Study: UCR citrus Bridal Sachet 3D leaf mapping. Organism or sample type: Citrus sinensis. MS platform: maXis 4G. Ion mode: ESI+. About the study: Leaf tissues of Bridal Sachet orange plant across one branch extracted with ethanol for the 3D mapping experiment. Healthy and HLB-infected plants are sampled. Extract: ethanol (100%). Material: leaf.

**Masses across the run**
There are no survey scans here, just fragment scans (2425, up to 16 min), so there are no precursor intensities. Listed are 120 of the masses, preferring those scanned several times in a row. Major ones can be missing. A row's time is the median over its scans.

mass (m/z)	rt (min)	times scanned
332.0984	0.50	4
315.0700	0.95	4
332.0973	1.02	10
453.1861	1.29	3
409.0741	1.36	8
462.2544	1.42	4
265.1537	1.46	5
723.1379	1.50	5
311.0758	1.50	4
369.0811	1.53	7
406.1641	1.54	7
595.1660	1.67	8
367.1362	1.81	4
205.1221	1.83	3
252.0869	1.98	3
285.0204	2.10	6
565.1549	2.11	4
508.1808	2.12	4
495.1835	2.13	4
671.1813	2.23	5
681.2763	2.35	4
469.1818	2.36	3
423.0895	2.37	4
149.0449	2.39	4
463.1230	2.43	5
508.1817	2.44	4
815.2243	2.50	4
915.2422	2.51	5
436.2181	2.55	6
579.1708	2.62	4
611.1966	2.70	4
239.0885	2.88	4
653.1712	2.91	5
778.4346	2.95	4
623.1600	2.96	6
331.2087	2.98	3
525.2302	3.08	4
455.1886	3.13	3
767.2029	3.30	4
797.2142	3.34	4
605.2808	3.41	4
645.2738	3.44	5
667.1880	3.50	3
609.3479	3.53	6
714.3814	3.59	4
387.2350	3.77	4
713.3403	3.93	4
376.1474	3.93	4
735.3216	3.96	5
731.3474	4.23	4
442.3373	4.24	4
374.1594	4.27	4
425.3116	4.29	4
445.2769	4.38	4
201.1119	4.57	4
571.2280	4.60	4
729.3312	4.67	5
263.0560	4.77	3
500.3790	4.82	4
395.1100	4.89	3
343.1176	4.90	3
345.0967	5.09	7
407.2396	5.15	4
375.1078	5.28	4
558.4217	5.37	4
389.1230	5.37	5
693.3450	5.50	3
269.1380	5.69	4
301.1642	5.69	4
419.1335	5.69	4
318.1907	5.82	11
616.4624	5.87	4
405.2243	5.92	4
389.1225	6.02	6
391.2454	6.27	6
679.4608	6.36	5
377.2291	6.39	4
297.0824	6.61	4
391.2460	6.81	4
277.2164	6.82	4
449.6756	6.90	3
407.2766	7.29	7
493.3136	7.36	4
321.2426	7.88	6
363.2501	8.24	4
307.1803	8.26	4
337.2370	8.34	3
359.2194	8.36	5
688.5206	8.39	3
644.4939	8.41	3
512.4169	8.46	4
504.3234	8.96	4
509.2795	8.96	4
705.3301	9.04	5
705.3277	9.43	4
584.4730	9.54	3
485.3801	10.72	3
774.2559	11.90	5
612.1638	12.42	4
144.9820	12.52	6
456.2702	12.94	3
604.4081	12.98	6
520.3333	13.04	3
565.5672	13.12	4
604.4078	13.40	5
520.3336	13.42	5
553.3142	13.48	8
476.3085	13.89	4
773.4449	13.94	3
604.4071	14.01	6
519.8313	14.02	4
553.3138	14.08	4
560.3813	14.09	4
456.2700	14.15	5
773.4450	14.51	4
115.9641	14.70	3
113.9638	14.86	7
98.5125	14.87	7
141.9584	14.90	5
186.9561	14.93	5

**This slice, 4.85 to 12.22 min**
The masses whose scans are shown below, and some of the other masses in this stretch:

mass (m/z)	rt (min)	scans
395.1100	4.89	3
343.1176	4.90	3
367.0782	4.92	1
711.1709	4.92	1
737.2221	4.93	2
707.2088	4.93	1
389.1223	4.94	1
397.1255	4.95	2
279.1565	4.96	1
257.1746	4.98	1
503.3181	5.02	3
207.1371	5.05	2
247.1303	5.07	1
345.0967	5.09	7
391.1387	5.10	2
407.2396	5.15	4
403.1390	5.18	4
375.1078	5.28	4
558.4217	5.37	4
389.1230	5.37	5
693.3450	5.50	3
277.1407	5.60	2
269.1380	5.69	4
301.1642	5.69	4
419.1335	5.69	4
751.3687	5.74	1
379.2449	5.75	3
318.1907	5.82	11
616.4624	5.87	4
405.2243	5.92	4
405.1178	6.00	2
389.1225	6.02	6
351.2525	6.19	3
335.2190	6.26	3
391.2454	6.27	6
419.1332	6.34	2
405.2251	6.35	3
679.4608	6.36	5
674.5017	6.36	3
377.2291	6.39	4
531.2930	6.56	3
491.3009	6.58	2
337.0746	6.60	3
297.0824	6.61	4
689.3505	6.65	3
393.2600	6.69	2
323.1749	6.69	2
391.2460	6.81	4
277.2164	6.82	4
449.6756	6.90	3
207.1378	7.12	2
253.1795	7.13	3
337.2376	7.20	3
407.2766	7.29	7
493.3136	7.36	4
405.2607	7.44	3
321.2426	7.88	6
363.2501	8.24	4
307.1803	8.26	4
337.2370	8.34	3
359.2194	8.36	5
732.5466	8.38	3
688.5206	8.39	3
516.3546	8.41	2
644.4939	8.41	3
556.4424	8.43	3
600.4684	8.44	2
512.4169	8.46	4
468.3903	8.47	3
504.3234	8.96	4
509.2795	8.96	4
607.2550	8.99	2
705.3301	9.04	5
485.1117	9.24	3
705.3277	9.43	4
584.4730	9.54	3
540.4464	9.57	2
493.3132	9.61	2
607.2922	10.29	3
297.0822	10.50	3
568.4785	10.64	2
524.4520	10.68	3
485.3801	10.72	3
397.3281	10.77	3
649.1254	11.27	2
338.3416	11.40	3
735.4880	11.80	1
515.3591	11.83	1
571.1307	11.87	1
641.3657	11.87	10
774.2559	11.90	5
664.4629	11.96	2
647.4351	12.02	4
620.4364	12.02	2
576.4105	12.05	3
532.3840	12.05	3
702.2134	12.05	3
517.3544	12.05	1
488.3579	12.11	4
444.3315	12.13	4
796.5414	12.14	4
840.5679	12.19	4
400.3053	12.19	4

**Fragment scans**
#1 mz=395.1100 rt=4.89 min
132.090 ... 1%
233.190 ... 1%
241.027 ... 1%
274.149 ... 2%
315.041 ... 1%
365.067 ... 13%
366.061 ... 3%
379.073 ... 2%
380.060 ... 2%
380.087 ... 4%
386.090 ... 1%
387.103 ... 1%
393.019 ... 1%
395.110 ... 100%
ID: C20H20NaO7+; most likely C20H20O7 as [M+Na]+. No structure assigned.

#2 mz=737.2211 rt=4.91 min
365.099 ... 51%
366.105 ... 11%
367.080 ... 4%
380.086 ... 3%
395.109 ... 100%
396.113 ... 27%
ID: Best ion formula, uncertain: C32H42NaO18+. A better scan would help confirm this. Estimated probability 0.80.

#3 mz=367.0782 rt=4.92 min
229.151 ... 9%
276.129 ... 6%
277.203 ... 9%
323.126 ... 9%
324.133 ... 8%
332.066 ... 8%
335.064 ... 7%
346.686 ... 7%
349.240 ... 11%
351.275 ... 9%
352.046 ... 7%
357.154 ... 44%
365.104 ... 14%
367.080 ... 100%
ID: Best ion formula, uncertain: C18H16NaO7+. A better scan would help confirm this.

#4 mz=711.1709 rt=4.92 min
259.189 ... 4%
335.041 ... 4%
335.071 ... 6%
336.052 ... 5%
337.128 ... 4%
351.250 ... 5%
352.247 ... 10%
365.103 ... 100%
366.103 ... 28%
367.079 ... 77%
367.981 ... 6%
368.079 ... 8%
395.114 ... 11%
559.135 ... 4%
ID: Best ion formula, uncertain: C36H32NaO14+.

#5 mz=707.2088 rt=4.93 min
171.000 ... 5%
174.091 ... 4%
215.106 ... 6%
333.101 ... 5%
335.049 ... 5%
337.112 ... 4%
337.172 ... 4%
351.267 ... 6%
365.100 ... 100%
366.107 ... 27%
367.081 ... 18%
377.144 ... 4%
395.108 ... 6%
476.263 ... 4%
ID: Likely 6-Demethoxytangeretin, COc1ccc(-c2cc(=O)c3c(OC)cc(OC)c(OC)c3o2)cc1 or a close isomer (C19H18O6, [2M+Na]+). This ion alone may not settle the call. Estimated probability 0.81.
Fragment ions:
377.144 C16H25O10+
333.101 C10H21O12+

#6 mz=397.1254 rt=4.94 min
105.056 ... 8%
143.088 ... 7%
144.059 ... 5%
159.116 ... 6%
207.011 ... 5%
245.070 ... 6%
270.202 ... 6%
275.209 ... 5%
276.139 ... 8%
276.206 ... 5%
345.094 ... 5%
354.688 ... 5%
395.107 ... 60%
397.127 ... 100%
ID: Best ion formula, uncertain: C20H22NaO7+. A better scan would help confirm this.

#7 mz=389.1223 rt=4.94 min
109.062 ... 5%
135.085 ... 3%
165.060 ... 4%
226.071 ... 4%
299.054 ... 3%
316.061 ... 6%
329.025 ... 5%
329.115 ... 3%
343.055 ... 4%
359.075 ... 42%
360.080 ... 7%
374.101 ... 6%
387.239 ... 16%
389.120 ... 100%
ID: C20H21O8+; most likely C20H20O8 as [M+H]+. No structure assigned. A better scan would help confirm this. Estimated probability 0.80.
Fragment ions:
389.120 precursor
359.075 C18H15O8+
299.054 C16H11O6+

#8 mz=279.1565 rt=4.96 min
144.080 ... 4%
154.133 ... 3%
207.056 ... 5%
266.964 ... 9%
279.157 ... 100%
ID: Best ion formula, uncertain: C14H24NaO4+. This ion alone may not settle the call.

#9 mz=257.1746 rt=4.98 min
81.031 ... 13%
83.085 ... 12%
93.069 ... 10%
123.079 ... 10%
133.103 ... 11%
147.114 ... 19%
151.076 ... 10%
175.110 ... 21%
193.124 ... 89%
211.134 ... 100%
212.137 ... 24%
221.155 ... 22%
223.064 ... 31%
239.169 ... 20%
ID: Best ion formula, uncertain: C14H25O4+. Much of the strong signal is not assigned to this ion.

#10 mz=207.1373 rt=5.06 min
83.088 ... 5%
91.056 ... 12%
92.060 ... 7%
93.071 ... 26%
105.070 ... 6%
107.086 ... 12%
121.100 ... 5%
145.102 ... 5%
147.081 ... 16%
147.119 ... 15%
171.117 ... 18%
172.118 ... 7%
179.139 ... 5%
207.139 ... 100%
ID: Ion formula C13H19O2+; adduct and structure open. Estimated probability 0.93.
Fragment ions:
207.139 precursor
171.117 C13H15+
147.081 C10H11O+
145.102 C11H13+
121.100 C9H13+
107.086 C8H11+
105.070 C8H9+
93.071 C7H9+

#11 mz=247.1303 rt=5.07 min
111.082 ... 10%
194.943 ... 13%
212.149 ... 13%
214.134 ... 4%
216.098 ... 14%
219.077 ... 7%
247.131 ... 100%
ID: Ion formula C13H20NaO3+; adduct and structure open. This ion alone may not settle the call.

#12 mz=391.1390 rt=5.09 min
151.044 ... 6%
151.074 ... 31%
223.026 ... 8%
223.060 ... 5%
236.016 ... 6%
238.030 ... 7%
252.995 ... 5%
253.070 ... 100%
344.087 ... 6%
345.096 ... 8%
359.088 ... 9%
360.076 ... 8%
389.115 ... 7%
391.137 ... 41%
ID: Best ion formula, uncertain: C20H23O8+. A better scan would help confirm this. Estimated probability 0.86.
Fragment ions:
391.137 precursor
345.096 C18H17O7+
253.070 C12H13O6+
223.060 C11H11O5+
151.074 C9H11O2+

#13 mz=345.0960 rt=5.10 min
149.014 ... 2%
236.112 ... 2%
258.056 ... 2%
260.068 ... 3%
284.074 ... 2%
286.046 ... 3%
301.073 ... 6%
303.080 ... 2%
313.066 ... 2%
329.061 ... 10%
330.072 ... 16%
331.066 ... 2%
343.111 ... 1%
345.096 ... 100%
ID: C18H17O7+; most likely C18H16O7 as [M+H]+. No structure assigned. Estimated probability 0.90.
Chance of each structure for C18H16O7 [M+H]+:
Cirsilineol, COc1cc(-c2cc(=O)c3c(O)c(OC)c(OC)cc3o2)ccc1O: 0.09
COc1cc(-c2cc(=O)c3c(O)c(C)c(O)cc3o2)cc(OC)c1O: 0.03
something else: 0.88
Fragment ions:
345.096 precursor
329.061 C17H13O7+

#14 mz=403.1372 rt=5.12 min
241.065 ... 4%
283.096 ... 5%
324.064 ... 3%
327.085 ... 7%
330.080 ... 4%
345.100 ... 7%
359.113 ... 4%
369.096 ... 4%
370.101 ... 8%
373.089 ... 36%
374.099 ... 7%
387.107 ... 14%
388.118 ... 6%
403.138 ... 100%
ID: C21H23O8+; most likely C21H22O8 as [M+H]+. No structure assigned. Estimated probability 0.84.
Fragment ions:
403.138 precursor
387.107 C20H19O8+
373.089 C19H17O8+
369.096 C20H17O7+
359.113 C19H19O7+
327.085 C18H15O6+
283.096 C17H15O4+

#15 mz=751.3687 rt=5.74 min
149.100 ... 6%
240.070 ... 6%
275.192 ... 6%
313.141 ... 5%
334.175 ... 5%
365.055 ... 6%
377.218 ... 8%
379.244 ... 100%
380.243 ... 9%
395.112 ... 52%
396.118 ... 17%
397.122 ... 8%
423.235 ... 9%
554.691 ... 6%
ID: No annotation.

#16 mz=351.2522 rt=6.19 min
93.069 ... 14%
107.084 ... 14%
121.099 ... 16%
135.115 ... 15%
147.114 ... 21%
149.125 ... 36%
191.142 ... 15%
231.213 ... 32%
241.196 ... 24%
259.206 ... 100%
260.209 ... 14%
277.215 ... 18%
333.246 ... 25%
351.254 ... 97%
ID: Ion formula C21H35O4+; adduct and structure open. Estimated probability 0.98.
Fragment ions:
351.254 precursor
277.215 C18H29O2+
259.206 C18H27O+
241.196 C18H25+
191.142 C13H19O+
135.115 C10H15+
121.099 C9H13+
107.084 C8H11+
93.069 C7H9+

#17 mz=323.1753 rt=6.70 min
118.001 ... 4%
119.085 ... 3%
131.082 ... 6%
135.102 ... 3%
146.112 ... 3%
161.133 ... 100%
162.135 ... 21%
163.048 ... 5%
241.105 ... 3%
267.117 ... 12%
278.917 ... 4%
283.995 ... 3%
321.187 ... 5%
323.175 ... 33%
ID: C20H23N2O2+; most likely C20H22N2O2 as [M+H]+. No structure assigned. Estimated probability 0.92.
Chance of each structure for C20H22N2O2 [M+H]+:
4-[2-(4-tert-butylphenyl)ethoxy]-1H-quinazolin-2-one, CC(C)(C)c1ccc(CCOc2nc(=O)[nH]c3ccccc23)cc1: 0.10
CC(C)(C)c1ccc(CCOc2ncnc3cc(O)ccc23)cc1 (in silico): 0.05
CC(C)(C)c1ccc(CCn2c(=O)[nH]c3ccccc3c2=O)cc1 (in silico): 0.03
something else: 0.82
Fragment ions:
323.175 precursor
163.048 C8H7N2O2+
161.133 C12H17+
131.082 C5H11N2O2+

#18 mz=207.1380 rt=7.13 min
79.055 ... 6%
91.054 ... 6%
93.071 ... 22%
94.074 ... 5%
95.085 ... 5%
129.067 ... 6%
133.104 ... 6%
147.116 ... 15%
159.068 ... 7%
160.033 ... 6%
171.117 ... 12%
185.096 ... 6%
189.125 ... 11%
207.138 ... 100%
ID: Ion formula C13H19O2+; adduct and structure open. Estimated probability 0.99.
Fragment ions:
207.138 precursor
189.125 C13H17O+
171.117 C13H15+
147.116 C11H15+
95.085 C7H11+
93.071 C7H9+
91.054 C7H7+
79.055 C6H7+

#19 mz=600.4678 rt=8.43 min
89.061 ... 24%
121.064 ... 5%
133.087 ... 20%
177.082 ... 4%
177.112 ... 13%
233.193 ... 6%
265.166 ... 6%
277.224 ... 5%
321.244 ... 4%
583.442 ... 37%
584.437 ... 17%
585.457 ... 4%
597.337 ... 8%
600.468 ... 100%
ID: Ion formula C30H66NO10+; adduct and structure open. Estimated probability 0.96.
Fragment ions:
600.468 precursor
584.437 C29H62NO10+
583.442 C30H63O10+
177.112 C8H17O4+
121.064 C8H9O+

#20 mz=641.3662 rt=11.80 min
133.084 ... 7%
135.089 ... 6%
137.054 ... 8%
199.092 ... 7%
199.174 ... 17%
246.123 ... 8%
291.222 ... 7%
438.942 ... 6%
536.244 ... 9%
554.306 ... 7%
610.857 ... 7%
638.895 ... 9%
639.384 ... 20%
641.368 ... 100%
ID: Ion formula C32H58KO10+; adduct and structure open. This ion alone may not settle the call.

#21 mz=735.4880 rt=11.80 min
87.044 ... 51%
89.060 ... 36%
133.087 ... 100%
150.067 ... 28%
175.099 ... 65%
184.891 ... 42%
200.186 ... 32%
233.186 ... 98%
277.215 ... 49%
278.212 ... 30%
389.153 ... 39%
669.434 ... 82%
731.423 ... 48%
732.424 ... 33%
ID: Best ion formula, uncertain: C38H71O13+. Much of the strong signal is not assigned to this ion.

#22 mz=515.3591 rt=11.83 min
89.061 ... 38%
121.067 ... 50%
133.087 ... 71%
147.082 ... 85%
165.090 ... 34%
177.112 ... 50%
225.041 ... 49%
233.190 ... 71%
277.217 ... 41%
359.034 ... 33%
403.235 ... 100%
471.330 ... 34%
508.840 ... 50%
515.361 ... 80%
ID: Best ion formula, uncertain: C28H51O8+. A better scan would help confirm this.

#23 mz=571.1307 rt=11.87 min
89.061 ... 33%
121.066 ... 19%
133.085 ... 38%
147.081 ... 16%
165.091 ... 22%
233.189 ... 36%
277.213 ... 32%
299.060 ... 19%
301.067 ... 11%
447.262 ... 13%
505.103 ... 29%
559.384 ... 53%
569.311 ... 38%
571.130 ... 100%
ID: Small ions: 89.061 C4H9O2+.

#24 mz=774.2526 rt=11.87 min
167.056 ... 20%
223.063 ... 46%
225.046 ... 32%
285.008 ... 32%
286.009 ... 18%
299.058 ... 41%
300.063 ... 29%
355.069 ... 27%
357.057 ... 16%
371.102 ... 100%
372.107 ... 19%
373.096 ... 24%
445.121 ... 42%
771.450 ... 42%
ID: Reads as siloxane background ion. A better scan would help confirm this. Estimated probability 0.93.

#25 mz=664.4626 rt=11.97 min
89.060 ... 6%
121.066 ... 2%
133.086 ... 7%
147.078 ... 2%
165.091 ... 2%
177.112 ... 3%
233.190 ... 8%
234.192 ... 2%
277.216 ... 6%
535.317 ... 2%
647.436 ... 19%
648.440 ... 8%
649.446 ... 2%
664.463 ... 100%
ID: [M+NH4]+ of C34H62O11; best candidate, uncertain: Oxtoxynol-10, CC(C)(C)CC(C)(C)c1ccc(OCCOCCOCCOCCOCCOCCOCCOCCOCCOCCO)cc1. Estimated probability 0.60.
Chance of each structure for C34H62O11 [M+NH4]+:
Oxtoxynol-10, CC(C)(C)CC(C)(C)c1ccc(OCCOCCOCCOCCOCCOCCOCCOCCOCCOCCO)cc1: 0.60
CCCCCCCCc1ccc(OCCOCCOCCOCCOCCOCCOCCOCCOCCOCCO)cc1: 0.10
CCCCCC(C)(C)c1ccc(OCCOCCOCCOCCOCCOCCOCCOCCOCCOCCO)cc1: 0.04
something else: 0.26
Fragment ions:
664.463 precursor
647.436 C34H63O11+
277.216 C18H29O2+
233.190 C16H25O+
177.112 C8H17O4+
165.091 C10H13O2+
133.086 C6H13O3+
121.066 C8H9O+
89.060 C4H9O2+

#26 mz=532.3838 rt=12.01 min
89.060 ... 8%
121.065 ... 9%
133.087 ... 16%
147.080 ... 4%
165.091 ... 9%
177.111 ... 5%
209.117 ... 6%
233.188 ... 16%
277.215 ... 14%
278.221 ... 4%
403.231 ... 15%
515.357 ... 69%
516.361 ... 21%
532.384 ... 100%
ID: [M+NH4]+ of C28H50O8, probably CC(C)(C)CC(C)(C)c1ccc(OCCOCCOCCOCCOCCOCCOCCO)cc1. Estimated probability 0.76.
Chance of each structure for C28H50O8 [M+NH4]+:
CC(C)(C)CC(C)(C)c1ccc(OCCOCCOCCOCCOCCOCCOCCO)cc1: 0.76
CCCCCC(C)(C)c1ccc(OCCOCCOCCOCCOCCOCCOCCO)cc1: 0.04
something else: 0.20
Fragment ions:
532.384 precursor
515.357 C28H51O8+
403.231 C20H35O8+ from *c1ccc(OCCOCCOCCOCCOCCOCCOCCO)cc1
277.215 C18H29O2+ from *CCOCCOc1ccc(C(C)(C)CC(C)(C)C)cc1
233.188 C16H25O+ from *CCOc1ccc(C(C)(C)CC(C)(C)C)cc1
209.117 C12H17O3+
165.091 C10H13O2+
147.080 C10H11O+
121.065 C8H9O+

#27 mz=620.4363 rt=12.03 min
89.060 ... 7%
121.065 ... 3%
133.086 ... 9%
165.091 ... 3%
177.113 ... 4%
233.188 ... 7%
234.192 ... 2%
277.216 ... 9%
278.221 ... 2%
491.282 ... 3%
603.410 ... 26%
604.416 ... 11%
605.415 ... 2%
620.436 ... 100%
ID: [M+NH4]+ of C32H58O10; best candidate, uncertain: Igepal CA, CC(C)(C)CC(C)(C)c1ccc(OCCOCCOCCOCCOCCOCCOCCOCCOCCO)cc1. Estimated probability 0.60. Likely class: Benzene and substituted derivatives.
Chance of each structure for C32H58O10 [M+NH4]+:
Igepal CA, CC(C)(C)CC(C)(C)c1ccc(OCCOCCOCCOCCOCCOCCOCCOCCOCCO)cc1: 0.60
CCCCCCCCc1ccc(OCCOCCOCCOCCOCCOCCOCCOCCOCCO)cc1: 0.13
something else: 0.27
Fragment ions:
620.436 precursor
603.410 C32H59O10+
491.282 C24H43O10+
277.216 C18H29O2+
233.188 C16H25O+
177.113 C8H17O4+
165.091 C10H13O2+
133.086 C6H13O3+
121.065 C8H9O+
89.060 C4H9O2+

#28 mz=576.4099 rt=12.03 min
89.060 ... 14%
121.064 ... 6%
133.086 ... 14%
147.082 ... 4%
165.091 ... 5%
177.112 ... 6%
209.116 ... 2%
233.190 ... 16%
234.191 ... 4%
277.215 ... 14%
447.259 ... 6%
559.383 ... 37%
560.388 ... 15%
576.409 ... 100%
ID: [M+NH4]+ of C30H54O9, probably Anapoe-X-114, CC(C)(C)CC(C)(C)c1ccc(OCCOCCOCCOCCOCCOCCOCCOCCO)cc1. Estimated probability 0.74.
Chance of each structure for C30H54O9 [M+NH4]+:
Anapoe-X-114, CC(C)(C)CC(C)(C)c1ccc(OCCOCCOCCOCCOCCOCCOCCOCCO)cc1: 0.74
CCCCCCCCc1ccc(OCCOCCOCCOCCOCCOCCOCCOCCO)cc1: 0.04
something else: 0.22
Fragment ions:
576.409 precursor
559.383 C30H55O9+
447.259 C22H39O9+ from *c1ccc(OCCOCCOCCOCCOCCOCCOCCOCCO)cc1
277.215 C18H29O2+ from *CCOCCOc1ccc(C(C)(C)CC(C)(C)C)cc1
233.190 C16H25O+ from *CCOc1ccc(C(C)(C)CC(C)(C)C)cc1
209.116 C12H17O3+
177.112 C8H17O4+ from *CCOCCOCCOCCO
165.091 C10H13O2+
133.086 C6H13O3+ from *CCOCCOCCO
121.064 C8H9O+
89.060 C4H9O2+ from *CCOCCO

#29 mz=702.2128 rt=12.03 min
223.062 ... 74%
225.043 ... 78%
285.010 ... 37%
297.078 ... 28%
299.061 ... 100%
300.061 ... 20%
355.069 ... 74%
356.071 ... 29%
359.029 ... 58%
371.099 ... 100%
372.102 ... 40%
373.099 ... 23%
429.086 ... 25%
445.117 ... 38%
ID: Reads as siloxane background ion. Estimated probability 0.95.

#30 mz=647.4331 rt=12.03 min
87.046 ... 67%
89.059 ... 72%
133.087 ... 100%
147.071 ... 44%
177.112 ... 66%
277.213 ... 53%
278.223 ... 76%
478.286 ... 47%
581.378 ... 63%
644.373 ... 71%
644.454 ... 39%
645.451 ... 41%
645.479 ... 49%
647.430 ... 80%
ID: Best ion formula, uncertain: C34H63O11+. A better scan would help confirm this. Much of the strong signal is not assigned to this ion.

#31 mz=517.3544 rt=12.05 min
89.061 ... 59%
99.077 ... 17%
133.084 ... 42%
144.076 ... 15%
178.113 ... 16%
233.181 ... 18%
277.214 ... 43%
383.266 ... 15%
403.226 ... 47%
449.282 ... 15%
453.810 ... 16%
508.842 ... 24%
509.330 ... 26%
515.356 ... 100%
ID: Best ion formula, uncertain: C28H51O8+. The selected precursor is its M+2 isotope peak.

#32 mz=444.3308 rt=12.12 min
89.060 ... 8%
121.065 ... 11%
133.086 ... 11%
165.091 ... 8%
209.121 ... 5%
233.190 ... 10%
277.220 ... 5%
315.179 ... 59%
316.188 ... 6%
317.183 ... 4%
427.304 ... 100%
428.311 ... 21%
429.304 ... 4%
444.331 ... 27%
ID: [M+NH4]+ of C24H42O6, probably CC(C)(C)CC(C)(C)c1ccc(OCCOCCOCCOCCOCCO)cc1. Estimated probability 0.74. Likely class: Benzene and substituted derivatives.
Chance of each structure for C24H42O6 [M+NH4]+:
CC(C)(C)CC(C)(C)c1ccc(OCCOCCOCCOCCOCCO)cc1: 0.74
CCCCCC(C)(C)c1ccc(OCCOCCOCCOCCOCCO)cc1: 0.05
something else: 0.21
Fragment ions:
444.331 precursor
427.304 C24H43O6+
315.179 C16H27O6+ from *c1ccc(OCCOCCOCCOCCOCCO)cc1
233.190 C16H25O+ from *CCOc1ccc(C(C)(C)CC(C)(C)C)cc1
165.091 C10H13O2+
121.065 C8H9O+

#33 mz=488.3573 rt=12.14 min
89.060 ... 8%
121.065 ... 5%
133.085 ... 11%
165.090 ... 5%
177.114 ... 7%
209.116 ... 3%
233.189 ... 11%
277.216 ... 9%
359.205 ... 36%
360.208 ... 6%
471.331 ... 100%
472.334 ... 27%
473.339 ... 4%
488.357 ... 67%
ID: [M+NH4]+ of C26H46O7, probably CC(C)(C)CC(C)(C)c1ccc(OCCOCCOCCOCCOCCOCCO)cc1. Estimated probability 0.77.
Chance of each structure for C26H46O7 [M+NH4]+:
CC(C)(C)CC(C)(C)c1ccc(OCCOCCOCCOCCOCCOCCO)cc1: 0.77
something else: 0.23
Fragment ions:
488.357 precursor
471.331 C26H47O7+
359.205 C18H31O7+ from *c1ccc(OCCOCCOCCOCCOCCOCCO)cc1
233.189 C16H25O+ from *CCOc1ccc(C(C)(C)CC(C)(C)C)cc1
165.090 C10H13O2+
121.065 C8H9O+

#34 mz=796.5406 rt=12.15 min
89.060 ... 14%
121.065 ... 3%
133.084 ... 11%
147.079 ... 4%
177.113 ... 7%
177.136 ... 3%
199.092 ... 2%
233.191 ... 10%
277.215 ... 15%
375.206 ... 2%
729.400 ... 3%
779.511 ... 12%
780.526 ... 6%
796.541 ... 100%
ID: Best ion formula, uncertain: C40H78NO14+. Estimated probability 0.56.
Fragment ions:
796.541 precursor
779.511 C40H75O14+
375.206 C29H27+
277.215 C18H29O2+
233.191 C16H25O+
147.079 C10H11O+
133.084 C6H13O3+
121.065 C8H9O+
89.060 C4H9O2+

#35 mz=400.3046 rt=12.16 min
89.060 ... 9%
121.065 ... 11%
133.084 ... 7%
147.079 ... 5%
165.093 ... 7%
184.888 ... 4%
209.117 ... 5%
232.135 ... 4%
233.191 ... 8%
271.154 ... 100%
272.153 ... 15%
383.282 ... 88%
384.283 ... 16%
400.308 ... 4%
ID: [M+NH4]+ of C22H38O5; best candidate, uncertain: Triton X-45(n=4), CC(C)(C)CC(C)(C)c1ccc(OCCOCCOCCOCCO)cc1.

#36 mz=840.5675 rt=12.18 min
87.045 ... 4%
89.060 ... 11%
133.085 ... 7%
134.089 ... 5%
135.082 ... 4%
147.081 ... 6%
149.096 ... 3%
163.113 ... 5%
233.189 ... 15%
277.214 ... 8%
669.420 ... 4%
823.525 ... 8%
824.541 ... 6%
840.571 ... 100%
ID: Ion formula C42H82NO15+; adduct and structure open. A better scan would help confirm this. Estimated probability 0.92.
Fragment ions:
840.571 precursor
824.541 C41H78NO15+
277.214 C18H29O2+
233.189 C16H25O+
149.096 C10H13O+
147.081 C10H11O+
133.085 C6H13O3+
89.060 C4H9O2+
87.045 C4H7O2+

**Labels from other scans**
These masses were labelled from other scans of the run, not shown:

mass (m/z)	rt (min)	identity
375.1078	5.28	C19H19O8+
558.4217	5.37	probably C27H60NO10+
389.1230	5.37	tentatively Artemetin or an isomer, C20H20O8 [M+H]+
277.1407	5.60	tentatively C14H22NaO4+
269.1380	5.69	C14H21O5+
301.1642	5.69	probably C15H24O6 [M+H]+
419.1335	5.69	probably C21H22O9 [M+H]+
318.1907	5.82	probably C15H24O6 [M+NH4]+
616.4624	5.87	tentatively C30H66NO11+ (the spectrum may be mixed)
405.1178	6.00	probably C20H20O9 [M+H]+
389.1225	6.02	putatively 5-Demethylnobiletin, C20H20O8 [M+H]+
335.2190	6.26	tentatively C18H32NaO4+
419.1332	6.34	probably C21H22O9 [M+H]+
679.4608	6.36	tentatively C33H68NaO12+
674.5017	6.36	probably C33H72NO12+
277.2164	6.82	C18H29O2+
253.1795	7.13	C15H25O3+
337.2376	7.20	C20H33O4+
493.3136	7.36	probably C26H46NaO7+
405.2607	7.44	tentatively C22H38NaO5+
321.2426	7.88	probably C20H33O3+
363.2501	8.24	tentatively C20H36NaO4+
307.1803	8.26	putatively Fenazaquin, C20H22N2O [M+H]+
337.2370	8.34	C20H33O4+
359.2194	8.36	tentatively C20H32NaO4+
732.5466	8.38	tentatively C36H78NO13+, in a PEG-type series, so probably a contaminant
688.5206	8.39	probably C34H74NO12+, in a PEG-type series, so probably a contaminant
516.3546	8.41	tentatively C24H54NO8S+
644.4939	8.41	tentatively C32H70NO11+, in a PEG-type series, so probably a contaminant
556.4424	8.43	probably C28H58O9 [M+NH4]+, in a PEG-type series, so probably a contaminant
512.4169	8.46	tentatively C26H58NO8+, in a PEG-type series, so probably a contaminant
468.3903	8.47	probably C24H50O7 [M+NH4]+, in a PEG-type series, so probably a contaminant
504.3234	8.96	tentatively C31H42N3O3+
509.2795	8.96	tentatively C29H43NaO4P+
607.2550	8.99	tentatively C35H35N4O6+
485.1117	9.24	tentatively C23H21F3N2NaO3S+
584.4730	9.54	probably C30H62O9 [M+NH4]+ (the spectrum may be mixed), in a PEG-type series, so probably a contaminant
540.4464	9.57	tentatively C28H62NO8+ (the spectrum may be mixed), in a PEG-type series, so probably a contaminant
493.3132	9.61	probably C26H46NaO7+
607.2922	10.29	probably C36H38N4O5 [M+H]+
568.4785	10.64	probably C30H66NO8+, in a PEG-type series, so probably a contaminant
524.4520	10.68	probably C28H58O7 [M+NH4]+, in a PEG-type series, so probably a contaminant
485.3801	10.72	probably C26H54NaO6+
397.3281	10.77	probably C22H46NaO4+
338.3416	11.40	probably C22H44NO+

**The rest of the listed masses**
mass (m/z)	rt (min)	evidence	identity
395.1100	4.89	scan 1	probably C20H20O7 [M+Na]+
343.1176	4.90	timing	probably [M+H]+ of the molecule that gives 707.2088 (likely 6-Demethoxytangeretin or an isomer)
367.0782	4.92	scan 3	tentatively C18H16NaO7+
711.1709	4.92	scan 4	tentatively C36H32NaO14+
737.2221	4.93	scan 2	tentatively C32H42NaO18+
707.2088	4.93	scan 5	likely 6-Demethoxytangeretin or an isomer, C19H18O6 [2M+Na]+
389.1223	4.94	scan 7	probably C20H20O8 [M+H]+
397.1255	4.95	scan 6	tentatively C20H22NaO7+
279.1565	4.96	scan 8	tentatively C14H24NaO4+
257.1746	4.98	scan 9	tentatively C14H25O4+ (the spectrum may be mixed)
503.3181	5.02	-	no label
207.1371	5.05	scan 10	C13H19O2+
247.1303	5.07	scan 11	probably C13H20NaO3+
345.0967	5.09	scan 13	probably C18H16O7 [M+H]+
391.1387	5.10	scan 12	tentatively C20H23O8+
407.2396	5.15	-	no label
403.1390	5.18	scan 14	probably C21H22O8 [M+H]+
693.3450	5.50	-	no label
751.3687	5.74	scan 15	no label
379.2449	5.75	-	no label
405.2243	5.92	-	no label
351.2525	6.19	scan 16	C21H35O4+
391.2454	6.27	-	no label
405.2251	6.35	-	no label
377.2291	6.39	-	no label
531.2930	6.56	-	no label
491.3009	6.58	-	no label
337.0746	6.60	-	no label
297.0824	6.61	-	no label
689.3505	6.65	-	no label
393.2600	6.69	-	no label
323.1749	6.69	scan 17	probably C20H22N2O2 [M+H]+
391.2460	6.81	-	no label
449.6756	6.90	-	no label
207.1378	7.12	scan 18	C13H19O2+
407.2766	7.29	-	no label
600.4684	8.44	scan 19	C30H66NO10+, in a PEG-type series, so probably a contaminant
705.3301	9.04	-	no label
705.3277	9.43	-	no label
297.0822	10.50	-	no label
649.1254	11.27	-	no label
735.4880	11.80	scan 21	tentatively C38H71O13+ (the spectrum may be mixed)
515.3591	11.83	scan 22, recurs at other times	tentatively C28H51O8+ (perhaps background, or a peak's tail)
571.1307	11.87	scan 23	no label
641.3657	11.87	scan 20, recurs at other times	probably C32H58KO10+ (perhaps background, or a peak's tail)
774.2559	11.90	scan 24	probably a siloxane background ion
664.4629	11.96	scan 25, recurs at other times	tentatively Oxtoxynol-10, C34H62O11 [M+NH4]+, usually a lab contaminant (perhaps background, or a peak's tail)
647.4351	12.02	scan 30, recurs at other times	tentatively C34H63O11+ (the spectrum may be mixed) (perhaps background, or a peak's tail)
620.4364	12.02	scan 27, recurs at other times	tentatively Igepal CA, C32H58O10 [M+NH4]+, usually a lab contaminant (perhaps background, or a peak's tail)
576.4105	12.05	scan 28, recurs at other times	likely Anapoe-X-114, C30H54O9 [M+NH4]+, usually a lab contaminant (perhaps background, or a peak's tail)
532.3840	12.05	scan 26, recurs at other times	likely CC(C)(C)CC(C)(C)c1ccc(OCCOCCOCCOCCOCCOCCOCCO)cc1, C28H50O8 [M+NH4]+, usually a lab contaminant (perhaps background, or a peak's tail)
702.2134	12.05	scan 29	probably a siloxane background ion
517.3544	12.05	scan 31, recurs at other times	perhaps an isotope peak of C28H51O8+ (perhaps background, or a peak's tail)
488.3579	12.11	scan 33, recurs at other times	likely CC(C)(C)CC(C)(C)c1ccc(OCCOCCOCCOCCOCCOCCO)cc1, C26H46O7 [M+NH4]+, usually a lab contaminant (perhaps background, or a peak's tail)
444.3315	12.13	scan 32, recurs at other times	likely CC(C)(C)CC(C)(C)c1ccc(OCCOCCOCCOCCOCCO)cc1, C24H42O6 [M+NH4]+, usually a lab contaminant (perhaps background, or a peak's tail)
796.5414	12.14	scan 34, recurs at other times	tentatively C40H78NO14+ (perhaps background, or a peak's tail)
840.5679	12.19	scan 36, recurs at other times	probably C42H82NO15+ (perhaps background, or a peak's tail)
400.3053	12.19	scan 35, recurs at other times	tentatively Triton X-45(n=4), C22H38O5 [M+NH4]+, usually a lab contaminant (perhaps background, or a peak's tail)

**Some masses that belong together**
- At 4.93 min, 2 masses probably come from one molecule, likely 6-Demethoxytangeretin or an isomer (C19H18O6): 707.2088 [2M+Na]+ and 343.1176 [M+H]+.